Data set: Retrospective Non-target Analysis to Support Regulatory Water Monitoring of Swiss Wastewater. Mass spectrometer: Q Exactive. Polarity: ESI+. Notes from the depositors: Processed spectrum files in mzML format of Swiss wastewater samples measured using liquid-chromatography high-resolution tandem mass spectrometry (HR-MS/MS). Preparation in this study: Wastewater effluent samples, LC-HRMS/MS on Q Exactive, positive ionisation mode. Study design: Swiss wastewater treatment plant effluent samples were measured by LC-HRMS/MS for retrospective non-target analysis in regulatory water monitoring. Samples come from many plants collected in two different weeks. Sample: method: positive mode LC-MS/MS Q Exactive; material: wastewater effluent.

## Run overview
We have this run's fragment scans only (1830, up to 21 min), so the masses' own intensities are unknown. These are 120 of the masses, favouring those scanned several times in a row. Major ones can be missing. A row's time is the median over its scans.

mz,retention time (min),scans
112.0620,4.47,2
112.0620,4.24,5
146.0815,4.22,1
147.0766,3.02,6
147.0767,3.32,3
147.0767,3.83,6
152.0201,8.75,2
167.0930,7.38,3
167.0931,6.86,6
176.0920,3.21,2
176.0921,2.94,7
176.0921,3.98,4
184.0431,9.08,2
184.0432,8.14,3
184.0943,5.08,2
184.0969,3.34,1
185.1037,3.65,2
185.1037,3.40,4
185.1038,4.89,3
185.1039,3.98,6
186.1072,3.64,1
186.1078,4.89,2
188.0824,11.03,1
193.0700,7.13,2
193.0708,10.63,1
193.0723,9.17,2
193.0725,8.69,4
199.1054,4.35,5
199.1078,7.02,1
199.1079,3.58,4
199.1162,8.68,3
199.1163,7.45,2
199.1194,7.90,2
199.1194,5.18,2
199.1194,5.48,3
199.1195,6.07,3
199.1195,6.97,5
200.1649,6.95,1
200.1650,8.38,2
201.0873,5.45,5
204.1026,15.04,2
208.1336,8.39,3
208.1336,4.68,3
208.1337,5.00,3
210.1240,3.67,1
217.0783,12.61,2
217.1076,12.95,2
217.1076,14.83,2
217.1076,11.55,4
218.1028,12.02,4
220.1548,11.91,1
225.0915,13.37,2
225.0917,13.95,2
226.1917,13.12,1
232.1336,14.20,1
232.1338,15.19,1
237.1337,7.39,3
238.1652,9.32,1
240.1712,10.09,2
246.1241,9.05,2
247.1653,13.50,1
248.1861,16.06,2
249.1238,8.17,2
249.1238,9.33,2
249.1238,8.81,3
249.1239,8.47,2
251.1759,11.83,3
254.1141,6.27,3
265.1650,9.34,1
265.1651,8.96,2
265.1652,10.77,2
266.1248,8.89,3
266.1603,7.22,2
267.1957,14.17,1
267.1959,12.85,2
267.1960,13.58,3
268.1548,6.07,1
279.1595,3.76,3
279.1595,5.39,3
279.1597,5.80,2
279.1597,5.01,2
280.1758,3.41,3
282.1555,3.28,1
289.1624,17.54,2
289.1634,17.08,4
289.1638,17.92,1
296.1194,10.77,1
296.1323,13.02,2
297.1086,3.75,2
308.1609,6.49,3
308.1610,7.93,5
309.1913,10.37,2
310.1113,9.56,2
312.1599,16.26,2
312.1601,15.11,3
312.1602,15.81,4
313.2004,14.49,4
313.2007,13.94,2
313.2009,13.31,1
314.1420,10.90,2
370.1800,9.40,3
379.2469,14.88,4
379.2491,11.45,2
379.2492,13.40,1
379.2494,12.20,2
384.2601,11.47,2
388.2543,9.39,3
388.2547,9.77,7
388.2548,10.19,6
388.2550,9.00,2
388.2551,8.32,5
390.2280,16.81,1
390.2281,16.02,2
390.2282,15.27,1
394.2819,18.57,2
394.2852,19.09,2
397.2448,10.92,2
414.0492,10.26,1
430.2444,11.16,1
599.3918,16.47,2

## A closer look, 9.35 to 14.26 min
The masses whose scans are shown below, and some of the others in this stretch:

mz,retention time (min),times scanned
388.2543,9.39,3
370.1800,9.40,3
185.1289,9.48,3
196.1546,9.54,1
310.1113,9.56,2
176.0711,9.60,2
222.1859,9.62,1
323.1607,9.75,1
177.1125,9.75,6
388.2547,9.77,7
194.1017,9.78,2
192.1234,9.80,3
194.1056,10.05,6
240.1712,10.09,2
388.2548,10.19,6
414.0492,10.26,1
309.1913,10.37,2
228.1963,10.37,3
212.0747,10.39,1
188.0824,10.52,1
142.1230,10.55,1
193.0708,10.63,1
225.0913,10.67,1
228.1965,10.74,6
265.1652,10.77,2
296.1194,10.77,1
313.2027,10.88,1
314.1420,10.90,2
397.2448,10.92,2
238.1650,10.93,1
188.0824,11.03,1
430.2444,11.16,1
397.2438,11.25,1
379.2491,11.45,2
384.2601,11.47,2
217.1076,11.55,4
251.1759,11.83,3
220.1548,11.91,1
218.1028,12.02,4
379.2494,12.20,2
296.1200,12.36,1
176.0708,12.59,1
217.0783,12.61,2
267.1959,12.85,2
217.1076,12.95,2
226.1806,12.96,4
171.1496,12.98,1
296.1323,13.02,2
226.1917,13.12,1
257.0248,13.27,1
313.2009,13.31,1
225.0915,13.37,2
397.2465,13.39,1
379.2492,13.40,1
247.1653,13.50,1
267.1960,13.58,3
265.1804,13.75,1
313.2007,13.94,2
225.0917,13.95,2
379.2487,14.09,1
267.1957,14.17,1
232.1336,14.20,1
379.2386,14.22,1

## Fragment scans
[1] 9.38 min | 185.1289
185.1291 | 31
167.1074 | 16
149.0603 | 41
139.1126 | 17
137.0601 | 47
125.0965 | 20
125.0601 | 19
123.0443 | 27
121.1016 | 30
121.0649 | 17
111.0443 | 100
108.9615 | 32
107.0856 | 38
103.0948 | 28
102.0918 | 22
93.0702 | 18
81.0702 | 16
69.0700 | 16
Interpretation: Ion formula probably C9H17N2O2+.
Assigned peaks: 69.0700 C5H9+ | 81.0702 C6H9+ | 93.0702 C7H9+ (loss of C2H8N2O2) | 102.0918 C5H12NO+ (loss of C4H5NO) | 107.0856 C8H11+ (loss of CH6N2O2) | 111.0443 C6H7O2+ (loss of C3H10N2) | 121.0649 C8H9O+ | 125.0601 C7H9O2+ (loss of C2H8N2) | 125.0965 C8H13O+ (loss of CH4N2O) | 185.1291 precursor

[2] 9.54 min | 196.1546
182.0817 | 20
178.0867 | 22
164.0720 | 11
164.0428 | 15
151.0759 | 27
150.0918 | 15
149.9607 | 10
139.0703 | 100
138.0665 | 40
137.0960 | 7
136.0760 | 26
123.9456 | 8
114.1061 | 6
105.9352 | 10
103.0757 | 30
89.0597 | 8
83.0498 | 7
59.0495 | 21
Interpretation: Composition C8H22NO4+; not identified further.

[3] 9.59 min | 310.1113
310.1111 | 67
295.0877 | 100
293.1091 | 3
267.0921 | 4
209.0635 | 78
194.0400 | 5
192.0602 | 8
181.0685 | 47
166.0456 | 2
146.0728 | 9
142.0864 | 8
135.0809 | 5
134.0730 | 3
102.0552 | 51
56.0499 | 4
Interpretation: C15H20NO4S+; most likely C15H19NO4S as [M+H]+. No structure assigned.
Assigned peaks: 56.0499 C3H6N+ | 102.0552 C4H8NO2+ | 135.0809 C9H11O+ | 142.0864 C7H12NO2+ | 181.0685 C10H13OS+ | 209.0635 C11H13O2S+ | 295.0877 C14H17NO4S+• | 310.1111 precursor

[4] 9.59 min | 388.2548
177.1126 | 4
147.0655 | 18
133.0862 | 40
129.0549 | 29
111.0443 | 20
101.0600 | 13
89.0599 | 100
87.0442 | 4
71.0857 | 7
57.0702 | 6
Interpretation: [M+NH4]+ of C16H34O9; probably Octaethylene glycol, OCCOCCOCCOCCOCCOCCOCCOCCO or a near isomer. Likely class: Organooxygen compounds.
Assigned peaks: 57.0702 C4H9+ | 71.0857 C5H11+ | 87.0442 C4H7O2+ | 89.0599 C4H9O2+ | 101.0600 C5H9O2+ | 111.0443 C6H7O2+ | 129.0549 C6H9O3+ | 133.0862 C6H13O3+ | 147.0655 C6H11O4+ | 177.1126 C8H17O4+
Ranked candidates for C16H34O9 [M+NH4]+: Octaethylene glycol, OCCOCCOCCOCCOCCOCCOCCOCCO, p=0.44 | something else, p=0.56

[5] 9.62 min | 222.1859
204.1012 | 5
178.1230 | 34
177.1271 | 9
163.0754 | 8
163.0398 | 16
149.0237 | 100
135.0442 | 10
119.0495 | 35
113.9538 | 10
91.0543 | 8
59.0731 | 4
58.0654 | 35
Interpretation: C14H24NO+; most likely C14H23NO as [M+H]+. No structure assigned.

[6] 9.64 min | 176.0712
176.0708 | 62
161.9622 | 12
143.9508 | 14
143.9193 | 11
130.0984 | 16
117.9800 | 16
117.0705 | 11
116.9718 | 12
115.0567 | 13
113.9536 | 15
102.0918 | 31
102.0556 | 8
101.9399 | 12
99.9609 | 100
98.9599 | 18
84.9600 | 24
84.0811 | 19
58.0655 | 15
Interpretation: Ion formula probably C10H10NO2+. The call may need more than this one scan. Much of the strong signal is not assigned to this ion.

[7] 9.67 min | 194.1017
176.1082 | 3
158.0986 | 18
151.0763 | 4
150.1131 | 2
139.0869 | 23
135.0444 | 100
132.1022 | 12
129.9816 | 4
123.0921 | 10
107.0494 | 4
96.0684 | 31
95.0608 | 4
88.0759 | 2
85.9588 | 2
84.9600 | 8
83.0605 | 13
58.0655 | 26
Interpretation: By mass alone: 132.1022 C6H14NO2+, 83.0605 C4H7N2+, 58.0655 C3H8N+.

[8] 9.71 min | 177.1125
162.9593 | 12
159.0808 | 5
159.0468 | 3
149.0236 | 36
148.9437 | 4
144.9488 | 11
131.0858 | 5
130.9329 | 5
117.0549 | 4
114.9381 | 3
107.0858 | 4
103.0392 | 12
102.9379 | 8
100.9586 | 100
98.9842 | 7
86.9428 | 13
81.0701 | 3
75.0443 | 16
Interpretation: Ion formula probably C8H17O4+. The call may need more than this one scan. Much of the strong signal is not assigned to this ion.

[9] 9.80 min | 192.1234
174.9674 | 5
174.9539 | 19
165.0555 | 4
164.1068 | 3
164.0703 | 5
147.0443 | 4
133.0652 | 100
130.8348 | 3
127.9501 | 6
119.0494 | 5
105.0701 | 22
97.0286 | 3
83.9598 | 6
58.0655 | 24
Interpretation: Ion formula probably C8H18NO4+. The call may need more than this one scan.

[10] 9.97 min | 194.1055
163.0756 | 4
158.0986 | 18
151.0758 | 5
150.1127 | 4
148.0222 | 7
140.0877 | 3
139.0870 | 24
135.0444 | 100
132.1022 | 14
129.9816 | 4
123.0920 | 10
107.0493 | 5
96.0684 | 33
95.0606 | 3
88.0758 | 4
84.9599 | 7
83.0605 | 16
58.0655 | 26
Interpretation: By mass alone: 151.0758 C9H11O2+, 139.0870 C7H11N2O+, 123.0920 C7H11N2+, 83.0605 C4H7N2+, 58.0655 C3H8N+.

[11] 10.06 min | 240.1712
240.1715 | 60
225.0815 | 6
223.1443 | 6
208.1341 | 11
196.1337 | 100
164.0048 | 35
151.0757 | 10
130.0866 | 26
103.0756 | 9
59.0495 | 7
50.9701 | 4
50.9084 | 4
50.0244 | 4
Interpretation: Composition C12H22N3O2+; not identified further.
Assigned peaks: 59.0495 C3H7O+ | 103.0756 C5H11O2+ | 130.0866 C6H12NO2+ | 151.0757 C9H11O2+ (loss of C3H11N3) | 196.1337 C11H18NO2+ (loss of CH4N2) | 223.1443 C12H19N2O2+ (loss of NH3) | 240.1715 precursor

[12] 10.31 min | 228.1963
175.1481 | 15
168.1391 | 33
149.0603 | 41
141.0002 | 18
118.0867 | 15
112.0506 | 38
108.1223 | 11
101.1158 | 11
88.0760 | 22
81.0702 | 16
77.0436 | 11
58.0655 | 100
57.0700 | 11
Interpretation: Composition C13H26NO2+; not identified further.
Assigned peaks: 57.0700 C4H9+ | 58.0655 C3H8N+ | 81.0702 C6H9+ | 88.0760 C4H10NO+ | 118.0867 C5H12NO2+ | 168.1391 C10H18NO+ (loss of C3H8O) | 175.1481 C13H19+ (loss of 2 H2O + NH3)

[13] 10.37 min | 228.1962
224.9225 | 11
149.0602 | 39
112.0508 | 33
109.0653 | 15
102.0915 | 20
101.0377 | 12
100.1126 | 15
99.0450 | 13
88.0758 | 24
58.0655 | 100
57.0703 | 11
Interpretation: Composition C13H26NO2+; not identified further.
Assigned peaks: 57.0703 C4H9+ | 58.0655 C3H8N+ | 88.0758 C4H10NO+ | 99.0450 C5H7O2+ | 100.1126 C6H14N+ | 102.0915 C5H12NO+ | 109.0653 C7H9O+

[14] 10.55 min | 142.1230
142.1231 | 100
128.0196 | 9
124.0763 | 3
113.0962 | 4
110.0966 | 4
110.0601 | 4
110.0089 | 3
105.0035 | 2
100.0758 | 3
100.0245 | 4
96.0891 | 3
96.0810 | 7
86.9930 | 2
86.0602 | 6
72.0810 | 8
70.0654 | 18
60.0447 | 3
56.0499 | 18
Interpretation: Composition C8H16NO+; not identified further.
Assigned peaks: 56.0499 C3H6N+ (loss of C5H10O) | 60.0447 C2H6NO+ (loss of C6H10) | 70.0654 C4H8N+ (loss of C4H8O) | 72.0810 C4H10N+ (loss of C4H6O) | 86.0602 C4H8NO+ (loss of C4H8) | 96.0810 C6H10N+ (loss of C2H6O) | 100.0758 C5H10NO+ (loss of C3H6) | 110.0966 C7H12N+ (loss of CH4O) | 113.0962 C7H13O+ (loss of CH3N) | 142.1231 precursor

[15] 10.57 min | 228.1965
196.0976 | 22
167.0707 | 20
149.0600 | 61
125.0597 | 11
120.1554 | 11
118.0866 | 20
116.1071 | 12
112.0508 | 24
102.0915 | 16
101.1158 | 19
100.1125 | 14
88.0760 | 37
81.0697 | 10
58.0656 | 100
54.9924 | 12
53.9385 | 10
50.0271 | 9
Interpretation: Composition C13H26NO2+; not identified further.
Assigned peaks: 58.0656 C3H8N+ | 81.0697 C6H9+ | 88.0760 C4H10NO+ | 100.1125 C6H14N+ | 102.0915 C5H12NO+ | 116.1071 C6H14NO+ | 118.0866 C5H12NO2+ | 125.0597 C7H9O2+

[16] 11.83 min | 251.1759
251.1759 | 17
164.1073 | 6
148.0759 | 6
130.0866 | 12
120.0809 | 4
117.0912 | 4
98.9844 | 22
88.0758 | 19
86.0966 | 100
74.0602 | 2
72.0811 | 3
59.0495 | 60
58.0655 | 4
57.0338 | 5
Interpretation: Ion formula probably C14H23N2O2+.
Assigned peaks: 57.0338 C3H5O+ | 59.0495 C3H7O+ | 86.0966 C5H12N+ | 88.0758 C4H10NO+ | 120.0809 C8H10N+ | 130.0866 C6H12NO2+ | 148.0759 C9H10NO+ | 164.1073 C10H14NO+ (loss of C4H9NO) | 251.1759 precursor

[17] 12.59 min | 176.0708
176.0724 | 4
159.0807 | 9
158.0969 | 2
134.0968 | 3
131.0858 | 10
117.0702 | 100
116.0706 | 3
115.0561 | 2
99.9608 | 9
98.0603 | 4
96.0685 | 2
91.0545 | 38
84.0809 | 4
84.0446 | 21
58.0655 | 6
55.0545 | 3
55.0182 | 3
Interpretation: Composition C10H10NO2+; not identified further.
Assigned peaks: 84.0446 C4H6NO+ (loss of C6H4O) | 91.0545 C7H7+ (loss of C3H3NO2) | 117.0702 C9H9+ (loss of CHNO2) | 176.0724 precursor

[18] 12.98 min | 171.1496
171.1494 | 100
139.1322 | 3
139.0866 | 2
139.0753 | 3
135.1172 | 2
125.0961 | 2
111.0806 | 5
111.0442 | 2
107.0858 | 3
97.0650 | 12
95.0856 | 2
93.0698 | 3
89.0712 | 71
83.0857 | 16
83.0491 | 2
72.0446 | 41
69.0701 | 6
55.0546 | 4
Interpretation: [M+H]+ of C9H18N2O; best candidate, uncertain: 3-Cyclohexyl-1,1-dimethylurea, CN(C)C(=O)NC1CCCCC1.
Assigned peaks: 55.0546 C4H7+ | 69.0701 C5H9+ | 72.0446 C3H6NO+ (loss of C6H13N) | 83.0857 C6H11+ (loss of C3H8N2O) | 89.0712 C3H9N2O+ (loss of C6H10) | 93.0698 C7H9+ | 97.0650 C6H9O+ (loss of C3H10N2) | 107.0858 C8H11+ | 111.0806 C7H11O+ (loss of C2H8N2) | 171.1494 precursor
Ranked candidates for C9H18N2O [M+H]+: 3-Cyclohexyl-1,1-dimethylurea, CN(C)C(=O)NC1CCCCC1, p=0.63 | something else, p=0.37

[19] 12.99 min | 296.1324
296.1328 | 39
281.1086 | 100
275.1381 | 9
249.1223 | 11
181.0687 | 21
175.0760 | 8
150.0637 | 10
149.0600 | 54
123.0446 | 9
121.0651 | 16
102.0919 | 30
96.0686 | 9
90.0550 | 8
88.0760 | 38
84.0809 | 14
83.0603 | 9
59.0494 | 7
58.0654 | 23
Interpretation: C15H22NO3S+; most likely C15H21NO3S as [M+H]+. No structure assigned.
Assigned peaks: 58.0654 C3H8N+ | 59.0494 C3H7O+ | 84.0809 C5H10N+ | 88.0760 C4H10NO+ | 90.0550 C3H8NO2+ | 102.0919 C5H12NO+ | 121.0651 C8H9O+ | 123.0446 C7H7O2+ | 149.0600 C9H9O2+ | 175.0760 C11H11O2+ | 181.0687 C10H13OS+ | 281.1086 C14H19NO3S+• | 296.1328 precursor
Ranked candidates for C15H21NO3S [M+H]+: CS(=O)c1ccc(C(=O)C(C)(C)N2CCOCC2)cc1 (in silico), p=0.12 | something else, p=0.88

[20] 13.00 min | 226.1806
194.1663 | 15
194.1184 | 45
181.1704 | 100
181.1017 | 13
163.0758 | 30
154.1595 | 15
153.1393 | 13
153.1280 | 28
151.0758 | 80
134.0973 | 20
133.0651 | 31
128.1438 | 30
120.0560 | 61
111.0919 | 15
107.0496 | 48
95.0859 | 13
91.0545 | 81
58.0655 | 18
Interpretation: Composition C13H24NO2+; not identified further. This scan alone may not settle the call.

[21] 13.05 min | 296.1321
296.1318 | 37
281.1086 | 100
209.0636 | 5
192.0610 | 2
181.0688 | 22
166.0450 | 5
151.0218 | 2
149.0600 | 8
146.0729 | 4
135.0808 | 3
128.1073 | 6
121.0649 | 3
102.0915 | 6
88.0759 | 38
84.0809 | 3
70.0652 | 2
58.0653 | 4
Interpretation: C15H22NO3S+; most likely C15H21NO3S as [M+H]+. No structure assigned. Likely class: Benzene and substituted derivatives.
Assigned peaks: 88.0759 C4H10NO+ | 102.0915 C5H12NO+ | 128.1073 C7H14NO+ | 149.0600 C9H9O2+ | 181.0688 C10H13OS+ | 209.0636 C11H13O2S+ (loss of C4H9NO) | 281.1086 C14H19NO3S+• | 296.1318 precursor
Ranked candidates for C15H21NO3S [M+H]+: CS(=O)c1ccc(C(=O)C(C)(C)N2CCOCC2)cc1 (in silico), p=0.22 | something else, p=0.78

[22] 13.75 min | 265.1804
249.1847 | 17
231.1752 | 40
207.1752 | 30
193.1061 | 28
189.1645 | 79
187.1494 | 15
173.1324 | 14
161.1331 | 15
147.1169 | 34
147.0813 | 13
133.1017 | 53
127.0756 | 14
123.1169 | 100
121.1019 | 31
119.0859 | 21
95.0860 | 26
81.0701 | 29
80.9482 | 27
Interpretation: Composition C16H25O3+; not identified further.
Assigned peaks: 81.0701 C6H9+ | 95.0860 C7H11+ | 119.0859 C9H11+ | 121.1019 C9H13+ | 123.1169 C9H15+ | 127.0756 C7H11O2+ | 133.1017 C10H13+ | 147.0813 C10H11O+ | 147.1169 C11H15+ | 161.1331 C12H17+ | 173.1324 C13H17+ (loss of C3H8O3) | 187.1494 C14H19+ (loss of C2H6O3) | 189.1645 C14H21+ (loss of C2H4O3) | 207.1752 C14H23O+ (loss of C2H2O2)

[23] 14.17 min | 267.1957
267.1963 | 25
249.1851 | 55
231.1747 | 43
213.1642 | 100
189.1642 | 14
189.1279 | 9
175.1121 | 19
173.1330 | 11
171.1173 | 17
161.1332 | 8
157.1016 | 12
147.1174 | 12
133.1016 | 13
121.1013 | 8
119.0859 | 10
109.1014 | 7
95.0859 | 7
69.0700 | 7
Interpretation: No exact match. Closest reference: aphidicolin, CC1(CO)C(O)CCC2(C)C1CCC1CC3CC12CCC3(O)CO ([M+H-H2O]+ 321.2424), shifted by -54.0470 (-C4H6). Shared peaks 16, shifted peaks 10. That gives C16H27O3+. The link is tentative.
Assigned peaks: 69.0700 C5H9+ | 95.0859 C7H11+ | 109.1014 C8H13+ | 119.0859 C9H11+ | 121.1013 C9H13+ | 133.1016 C10H13+ | 147.1174 C11H15+ | 161.1332 C12H17+ | 171.1173 C13H15+ | 173.1330 C13H17+ | 189.1279 C13H17O+ | 213.1642 C16H21+ (loss of 3 H2O) | 231.1747 C16H23O+ (loss of 2 H2O) | 249.1851 C16H25O2+ (loss of H2O) | 267.1963 precursor

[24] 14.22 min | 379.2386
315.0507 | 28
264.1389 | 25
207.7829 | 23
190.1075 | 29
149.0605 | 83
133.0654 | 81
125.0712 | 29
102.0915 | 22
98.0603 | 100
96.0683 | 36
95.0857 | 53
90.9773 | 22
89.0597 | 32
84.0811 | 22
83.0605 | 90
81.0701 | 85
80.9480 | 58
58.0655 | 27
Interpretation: By mass alone: 125.0712 C6H9N2O+, 102.0915 C5H12NO+, 98.0603 C5H8NO+, 95.0857 C7H11+, 89.0597 C4H9O2+, 84.0811 C5H10N+, 83.0605 C4H7N2+, 81.0701 C6H9+, 58.0655 C3H8N+. Possible markers: 89.0597 (polyethylene glycol unit), 84.0811 (lysine or pipecolate immonium). Ranked ion formulas (unconfirmed): C24H31N2O2+, score 0.44.

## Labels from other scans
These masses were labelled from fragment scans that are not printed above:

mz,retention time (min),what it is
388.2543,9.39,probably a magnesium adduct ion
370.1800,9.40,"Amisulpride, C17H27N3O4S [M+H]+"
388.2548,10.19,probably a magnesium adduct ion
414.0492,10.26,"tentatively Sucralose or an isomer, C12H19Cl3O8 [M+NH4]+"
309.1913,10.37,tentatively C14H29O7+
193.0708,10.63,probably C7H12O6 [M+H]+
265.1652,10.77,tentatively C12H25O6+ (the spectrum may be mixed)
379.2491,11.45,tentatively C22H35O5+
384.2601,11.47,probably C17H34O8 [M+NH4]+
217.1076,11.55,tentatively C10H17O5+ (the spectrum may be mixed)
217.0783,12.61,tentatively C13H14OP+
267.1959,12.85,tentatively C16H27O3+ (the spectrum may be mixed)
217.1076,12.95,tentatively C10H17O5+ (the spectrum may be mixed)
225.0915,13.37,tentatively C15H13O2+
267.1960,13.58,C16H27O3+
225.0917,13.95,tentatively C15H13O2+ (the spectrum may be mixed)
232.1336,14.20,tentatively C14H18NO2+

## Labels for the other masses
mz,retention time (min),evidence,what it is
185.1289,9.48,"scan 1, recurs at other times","tentatively C9H17N2O2+ (perhaps background, or a peak's tail)"
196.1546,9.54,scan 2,probably C8H22NO4+
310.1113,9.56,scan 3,probably C15H19NO4S [M+H]+
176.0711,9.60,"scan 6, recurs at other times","tentatively C10H10NO2+ (the spectrum may be mixed) (perhaps background, or a peak's tail)"
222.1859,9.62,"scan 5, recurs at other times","probably C14H23NO [M+H]+ (perhaps background, or a peak's tail)"
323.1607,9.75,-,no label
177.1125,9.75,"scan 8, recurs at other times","tentatively C8H17O4+ (the spectrum may be mixed) (perhaps background, or a peak's tail)"
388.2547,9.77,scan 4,"likely Octaethylene glycol or an isomer, C16H34O9 [M+NH4]+, usually a lab contaminant"
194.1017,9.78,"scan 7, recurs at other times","no label (perhaps background, or a peak's tail)"
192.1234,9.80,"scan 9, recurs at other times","tentatively C8H18NO4+ (perhaps background, or a peak's tail)"
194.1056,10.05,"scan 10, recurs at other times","no label (perhaps background, or a peak's tail)"
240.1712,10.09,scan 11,C12H22N3O2+
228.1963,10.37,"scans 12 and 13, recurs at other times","C13H26NO2+ (perhaps background, or a peak's tail)"
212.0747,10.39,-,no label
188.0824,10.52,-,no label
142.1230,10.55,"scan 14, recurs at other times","C8H16NO+ (perhaps background, or a peak's tail)"
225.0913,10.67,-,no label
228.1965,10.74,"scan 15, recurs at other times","C13H26NO2+ (perhaps background, or a peak's tail)"
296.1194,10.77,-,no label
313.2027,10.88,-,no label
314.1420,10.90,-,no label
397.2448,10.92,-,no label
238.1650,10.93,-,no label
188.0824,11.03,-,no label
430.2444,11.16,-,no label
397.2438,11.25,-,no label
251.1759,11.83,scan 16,tentatively C14H23N2O2+
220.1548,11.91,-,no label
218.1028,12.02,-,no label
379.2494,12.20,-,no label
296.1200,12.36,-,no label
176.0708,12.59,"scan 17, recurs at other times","C10H10NO2+ (perhaps background, or a peak's tail)"
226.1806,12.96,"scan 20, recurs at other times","probably C13H24NO2+ (perhaps background, or a peak's tail)"
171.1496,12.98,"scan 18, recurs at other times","tentatively 3-Cyclohexyl-1,1-dimethylurea, C9H18N2O [M+H]+ (perhaps background, or a peak's tail)"
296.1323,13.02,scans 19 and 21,probably C15H21NO3S [M+H]+
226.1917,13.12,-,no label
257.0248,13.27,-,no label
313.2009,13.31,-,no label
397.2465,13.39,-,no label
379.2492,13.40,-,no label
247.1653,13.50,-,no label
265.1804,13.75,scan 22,C16H25O3+
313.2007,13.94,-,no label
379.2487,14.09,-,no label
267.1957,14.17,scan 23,C16H27O3+
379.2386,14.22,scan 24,no label